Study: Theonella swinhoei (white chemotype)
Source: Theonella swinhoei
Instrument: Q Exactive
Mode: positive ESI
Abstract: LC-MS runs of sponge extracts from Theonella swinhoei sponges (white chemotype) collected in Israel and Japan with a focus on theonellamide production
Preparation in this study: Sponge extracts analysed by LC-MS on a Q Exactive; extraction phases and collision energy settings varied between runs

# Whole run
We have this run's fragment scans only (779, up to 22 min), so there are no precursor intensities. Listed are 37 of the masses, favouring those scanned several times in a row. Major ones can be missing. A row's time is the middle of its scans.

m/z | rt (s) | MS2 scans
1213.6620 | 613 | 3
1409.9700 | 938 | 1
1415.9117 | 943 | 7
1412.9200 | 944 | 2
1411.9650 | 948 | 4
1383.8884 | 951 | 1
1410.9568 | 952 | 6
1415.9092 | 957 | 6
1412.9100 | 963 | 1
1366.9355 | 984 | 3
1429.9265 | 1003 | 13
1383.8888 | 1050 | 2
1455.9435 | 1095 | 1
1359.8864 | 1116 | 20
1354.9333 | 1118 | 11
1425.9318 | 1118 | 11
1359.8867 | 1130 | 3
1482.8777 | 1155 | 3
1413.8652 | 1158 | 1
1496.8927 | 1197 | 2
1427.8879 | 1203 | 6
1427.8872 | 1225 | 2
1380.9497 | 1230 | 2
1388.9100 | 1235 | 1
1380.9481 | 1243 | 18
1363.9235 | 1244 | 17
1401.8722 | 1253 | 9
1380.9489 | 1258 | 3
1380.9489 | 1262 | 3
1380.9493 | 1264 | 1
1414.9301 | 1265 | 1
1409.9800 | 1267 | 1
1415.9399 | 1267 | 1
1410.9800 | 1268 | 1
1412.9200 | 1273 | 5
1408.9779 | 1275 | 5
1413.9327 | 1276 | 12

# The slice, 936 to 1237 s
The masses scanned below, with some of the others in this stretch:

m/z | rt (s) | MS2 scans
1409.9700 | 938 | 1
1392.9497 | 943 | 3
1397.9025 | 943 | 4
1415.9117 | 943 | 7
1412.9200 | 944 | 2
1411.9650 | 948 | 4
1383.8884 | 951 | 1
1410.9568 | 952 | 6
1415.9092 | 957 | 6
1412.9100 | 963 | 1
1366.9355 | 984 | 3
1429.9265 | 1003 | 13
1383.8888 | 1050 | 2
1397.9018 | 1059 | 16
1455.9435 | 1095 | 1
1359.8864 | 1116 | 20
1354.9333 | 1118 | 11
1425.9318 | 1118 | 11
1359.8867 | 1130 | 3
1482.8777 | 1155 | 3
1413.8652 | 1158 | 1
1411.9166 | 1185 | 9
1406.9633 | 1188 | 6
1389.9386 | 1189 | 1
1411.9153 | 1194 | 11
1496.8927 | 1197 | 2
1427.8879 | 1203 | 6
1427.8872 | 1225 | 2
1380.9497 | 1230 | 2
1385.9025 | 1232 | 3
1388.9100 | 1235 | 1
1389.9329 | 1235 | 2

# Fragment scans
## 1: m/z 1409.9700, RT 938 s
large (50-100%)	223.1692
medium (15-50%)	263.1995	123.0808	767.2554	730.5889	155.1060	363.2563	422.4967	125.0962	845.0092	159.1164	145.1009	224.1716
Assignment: Ion formula probably C77H137N2O20+. This ion alone may not settle the call.
Peaks: m/z 125.0962 C8H13O+; m/z 145.1009 C11H13+; m/z 363.2563 C25H33NO+•

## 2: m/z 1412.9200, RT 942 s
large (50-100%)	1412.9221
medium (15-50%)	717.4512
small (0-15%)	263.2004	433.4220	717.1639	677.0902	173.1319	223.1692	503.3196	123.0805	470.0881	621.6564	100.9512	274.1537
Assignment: Ion formula probably C78H132NaO20+. What was isolated is the M+1 isotope of that ion.

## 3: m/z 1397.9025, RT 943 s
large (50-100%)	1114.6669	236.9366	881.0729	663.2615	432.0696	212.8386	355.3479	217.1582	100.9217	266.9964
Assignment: Ion formula probably C77H130NaO20+. This scan alone may not settle the call.

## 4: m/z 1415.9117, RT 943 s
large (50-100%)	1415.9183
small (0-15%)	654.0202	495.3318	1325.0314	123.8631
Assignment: Ion formula probably C77H132NaO21+. This ion alone may not settle the call.

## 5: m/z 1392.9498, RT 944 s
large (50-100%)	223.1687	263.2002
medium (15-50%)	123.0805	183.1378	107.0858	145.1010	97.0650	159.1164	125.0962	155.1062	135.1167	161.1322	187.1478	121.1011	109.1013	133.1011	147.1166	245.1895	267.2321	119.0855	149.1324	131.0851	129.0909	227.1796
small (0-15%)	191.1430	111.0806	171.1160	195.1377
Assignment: Ion formula probably C77H134NO20+.
Peaks: m/z 97.0650 C6H9O+; m/z 107.0858 C8H11+; m/z 109.1013 C8H13+; m/z 111.0806 C7H11O+; m/z 119.0855 C9H11+; m/z 121.1011 C9H13+; m/z 125.0962 C8H13O+; m/z 129.0909 C7H13O2+; m/z 131.0851 C10H11+; m/z 133.1011 C10H13+; m/z 135.1167 C10H15+; m/z 145.1010 C11H13+; m/z 147.1166 C11H15+; m/z 149.1324 C11H17+; m/z 161.1322 C12H17+; m/z 183.1378 C11H19O2+; m/z 191.1430 C13H19O+; m/z 227.1796 C17H23+; m/z 267.2321 C17H31O2+

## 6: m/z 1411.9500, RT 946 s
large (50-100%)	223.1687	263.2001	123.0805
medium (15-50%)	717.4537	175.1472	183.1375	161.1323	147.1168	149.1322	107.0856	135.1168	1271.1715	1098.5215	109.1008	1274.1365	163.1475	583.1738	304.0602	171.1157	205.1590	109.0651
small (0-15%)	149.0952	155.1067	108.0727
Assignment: By mass alone: 147.1168 C11H15+, 135.1168 C10H15+, 109.0651 C7H9O+, 107.0856 C8H11+.

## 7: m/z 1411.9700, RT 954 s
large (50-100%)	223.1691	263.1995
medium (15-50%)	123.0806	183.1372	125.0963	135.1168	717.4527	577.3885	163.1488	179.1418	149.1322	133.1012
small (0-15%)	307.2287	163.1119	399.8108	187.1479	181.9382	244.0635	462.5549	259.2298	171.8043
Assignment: By mass alone: 163.1488 C12H19+, 135.1168 C10H15+, 133.1012 C10H13+.

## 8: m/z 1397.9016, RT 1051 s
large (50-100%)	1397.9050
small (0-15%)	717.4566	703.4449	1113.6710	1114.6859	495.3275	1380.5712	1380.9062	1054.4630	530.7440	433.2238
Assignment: Ion C77H130NaO20+, likely [M+Na]+ of C77H130O20; structure open.

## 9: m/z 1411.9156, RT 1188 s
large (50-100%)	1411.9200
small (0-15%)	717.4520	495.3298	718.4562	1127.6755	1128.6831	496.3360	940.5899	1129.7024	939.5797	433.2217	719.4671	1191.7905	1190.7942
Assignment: Ion formula probably C78H132NaO20+.

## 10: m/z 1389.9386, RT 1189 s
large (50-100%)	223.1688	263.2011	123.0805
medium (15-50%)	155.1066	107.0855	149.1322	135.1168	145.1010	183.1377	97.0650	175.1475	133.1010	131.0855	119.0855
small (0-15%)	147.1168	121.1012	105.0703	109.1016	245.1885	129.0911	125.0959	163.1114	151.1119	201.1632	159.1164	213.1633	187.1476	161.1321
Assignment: Ion formula probably C78H133O20+.
Peaks: m/z 97.0650 C6H9O+; m/z 105.0703 C8H9+; m/z 107.0855 C8H11+; m/z 109.1016 C8H13+; m/z 119.0855 C9H11+; m/z 121.1012 C9H13+; m/z 125.0959 C8H13O+; m/z 129.0911 C7H13O2+; m/z 131.0855 C10H11+; m/z 133.1010 C10H13+; m/z 135.1168 C10H15+; m/z 145.1010 C11H13+; m/z 147.1168 C11H15+; m/z 149.1322 C11H17+; m/z 151.1119 C10H15O+; m/z 155.1066 C9H15O2+

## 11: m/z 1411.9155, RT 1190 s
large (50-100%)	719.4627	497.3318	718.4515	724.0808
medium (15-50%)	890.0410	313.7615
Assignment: Ion formula probably C78H132NaO20+. This scan alone may not settle the call. Much of the strong signal is not assigned to this ion.

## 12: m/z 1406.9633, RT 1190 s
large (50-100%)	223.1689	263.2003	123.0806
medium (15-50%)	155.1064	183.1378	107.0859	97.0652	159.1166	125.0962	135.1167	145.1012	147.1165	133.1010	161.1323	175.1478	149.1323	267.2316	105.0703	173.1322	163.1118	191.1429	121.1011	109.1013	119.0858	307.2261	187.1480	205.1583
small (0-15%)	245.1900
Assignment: Ion formula probably C78H136NO20+.
Peaks: m/z 97.0652 C6H9O+; m/z 105.0703 C8H9+; m/z 107.0859 C8H11+; m/z 109.1013 C8H13+; m/z 119.0858 C9H11+; m/z 121.1011 C9H13+; m/z 125.0962 C8H13O+; m/z 133.1010 C10H13+; m/z 135.1167 C10H15+; m/z 145.1012 C11H13+; m/z 147.1165 C11H15+; m/z 149.1323 C11H17+; m/z 155.1064 C9H15O2+; m/z 159.1166 C12H15+; m/z 161.1323 C12H17+; m/z 163.1118 C11H15O+; m/z 173.1322 C13H17+; m/z 183.1378 C11H19O2+; m/z 187.1480 C14H19+; m/z 191.1429 C13H19O+; m/z 245.1900 C17H25O+

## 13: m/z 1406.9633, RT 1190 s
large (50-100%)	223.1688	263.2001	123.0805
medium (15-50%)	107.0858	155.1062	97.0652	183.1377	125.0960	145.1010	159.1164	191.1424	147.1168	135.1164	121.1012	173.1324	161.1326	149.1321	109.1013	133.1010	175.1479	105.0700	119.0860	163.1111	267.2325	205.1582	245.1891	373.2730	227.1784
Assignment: Ion formula probably C78H136NO20+.
Peaks: m/z 97.0652 C6H9O+; m/z 105.0700 C8H9+; m/z 107.0858 C8H11+; m/z 109.1013 C8H13+; m/z 119.0860 C9H11+; m/z 121.1012 C9H13+; m/z 125.0960 C8H13O+; m/z 133.1010 C10H13+; m/z 135.1164 C10H15+; m/z 145.1010 C11H13+; m/z 147.1168 C11H15+; m/z 149.1321 C11H17+; m/z 161.1326 C12H17+; m/z 173.1324 C13H17+; m/z 175.1479 C13H19+; m/z 267.2325 C17H31O2+

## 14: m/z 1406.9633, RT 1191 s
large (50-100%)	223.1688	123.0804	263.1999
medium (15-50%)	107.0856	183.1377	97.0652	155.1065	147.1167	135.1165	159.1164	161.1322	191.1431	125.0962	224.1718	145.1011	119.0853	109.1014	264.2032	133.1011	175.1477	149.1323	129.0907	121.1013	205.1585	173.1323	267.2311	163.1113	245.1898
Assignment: Ion formula probably C78H136NO20+.
Peaks: m/z 97.0652 C6H9O+; m/z 107.0856 C8H11+; m/z 109.1014 C8H13+; m/z 119.0853 C9H11+; m/z 121.1013 C9H13+; m/z 125.0962 C8H13O+; m/z 129.0907 C7H13O2+; m/z 133.1011 C10H13+; m/z 135.1165 C10H15+; m/z 145.1011 C11H13+; m/z 147.1167 C11H15+; m/z 149.1323 C11H17+; m/z 155.1065 C9H15O2+; m/z 161.1322 C12H17+; m/z 173.1323 C13H17+; m/z 183.1377 C11H19O2+; m/z 191.1431 C13H19O+; m/z 205.1585 C14H21O+

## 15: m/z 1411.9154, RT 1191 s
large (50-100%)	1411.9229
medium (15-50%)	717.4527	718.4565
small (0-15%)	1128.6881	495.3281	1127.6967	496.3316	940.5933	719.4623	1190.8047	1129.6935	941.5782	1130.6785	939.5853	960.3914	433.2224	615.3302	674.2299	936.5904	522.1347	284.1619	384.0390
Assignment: Ion formula probably C78H132NaO20+.

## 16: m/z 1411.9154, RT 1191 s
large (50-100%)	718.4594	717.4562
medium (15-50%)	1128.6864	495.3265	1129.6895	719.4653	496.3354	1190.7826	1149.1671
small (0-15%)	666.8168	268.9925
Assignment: Ion formula probably C78H132NaO20+. This scan alone may not settle the call. Much of the strong signal is not assigned to this ion.

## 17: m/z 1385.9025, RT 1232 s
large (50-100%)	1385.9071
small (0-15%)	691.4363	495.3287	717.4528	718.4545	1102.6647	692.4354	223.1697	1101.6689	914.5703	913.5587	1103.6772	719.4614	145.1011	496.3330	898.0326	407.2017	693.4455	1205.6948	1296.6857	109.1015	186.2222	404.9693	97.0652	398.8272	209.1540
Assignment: Ion C76H130NaO20+, likely [M+Na]+ of C76H130O20; structure open.

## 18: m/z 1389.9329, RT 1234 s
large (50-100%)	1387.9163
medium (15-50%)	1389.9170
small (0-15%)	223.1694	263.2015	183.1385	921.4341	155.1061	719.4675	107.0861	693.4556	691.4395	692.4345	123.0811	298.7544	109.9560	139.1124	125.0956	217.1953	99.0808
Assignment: Ion formula probably C78H133O20+. This scan alone may not settle the call.

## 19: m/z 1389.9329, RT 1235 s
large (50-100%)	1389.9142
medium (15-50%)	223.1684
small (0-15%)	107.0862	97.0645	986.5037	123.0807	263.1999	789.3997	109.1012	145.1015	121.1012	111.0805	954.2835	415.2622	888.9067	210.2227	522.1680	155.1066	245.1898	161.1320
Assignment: Ion formula probably C78H133O20+. This scan alone may not settle the call.

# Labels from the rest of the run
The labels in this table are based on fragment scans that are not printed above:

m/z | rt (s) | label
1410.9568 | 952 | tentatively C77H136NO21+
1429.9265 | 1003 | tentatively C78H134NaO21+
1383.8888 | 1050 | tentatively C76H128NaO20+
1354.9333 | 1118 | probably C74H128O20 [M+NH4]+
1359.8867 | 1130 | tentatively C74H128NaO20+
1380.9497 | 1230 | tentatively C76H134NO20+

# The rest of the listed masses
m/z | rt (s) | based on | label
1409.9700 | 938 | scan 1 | tentatively C77H137N2O20+
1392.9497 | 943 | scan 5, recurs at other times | tentatively C77H134NO20+ (perhaps background, or a peak's tail)
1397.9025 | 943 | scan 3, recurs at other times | tentatively C77H130NaO20+ (perhaps background, or a peak's tail)
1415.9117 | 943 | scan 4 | tentatively C77H132NaO21+
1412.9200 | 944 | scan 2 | perhaps an isotope peak of C78H132NaO20+
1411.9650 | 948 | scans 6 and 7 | unknown
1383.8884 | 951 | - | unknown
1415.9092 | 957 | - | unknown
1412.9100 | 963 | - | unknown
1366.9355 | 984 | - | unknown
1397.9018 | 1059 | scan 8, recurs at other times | probably C77H130O20 [M+Na]+ (perhaps background, or a peak's tail)
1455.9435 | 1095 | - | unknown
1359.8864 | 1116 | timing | probably [M+Na]+ of the molecule that gives 1354.9333 (C74H128O20)
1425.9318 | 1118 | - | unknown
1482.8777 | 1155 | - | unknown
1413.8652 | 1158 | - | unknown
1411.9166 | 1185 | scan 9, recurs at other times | tentatively C78H132NaO20+ (perhaps background, or a peak's tail)
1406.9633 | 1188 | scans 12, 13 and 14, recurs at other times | tentatively C78H136NO20+ (perhaps background, or a peak's tail)
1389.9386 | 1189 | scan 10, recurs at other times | tentatively C78H133O20+ (perhaps background, or a peak's tail)
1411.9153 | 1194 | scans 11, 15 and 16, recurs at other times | tentatively C78H132NaO20+ (the spectrum may be mixed) (perhaps background, or a peak's tail)
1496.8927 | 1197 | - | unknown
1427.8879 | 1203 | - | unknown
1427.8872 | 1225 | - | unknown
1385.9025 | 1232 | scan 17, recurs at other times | probably C76H130O20 [M+Na]+ (perhaps background, or a peak's tail)
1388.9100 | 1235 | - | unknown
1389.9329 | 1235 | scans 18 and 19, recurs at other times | tentatively C78H133O20+ (perhaps background, or a peak's tail)

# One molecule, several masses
- At 1118 s, 2 masses probably come from one molecule, C74H128O20: 1354.9333 [M+NH4]+ and 1359.8864 [M+Na]+.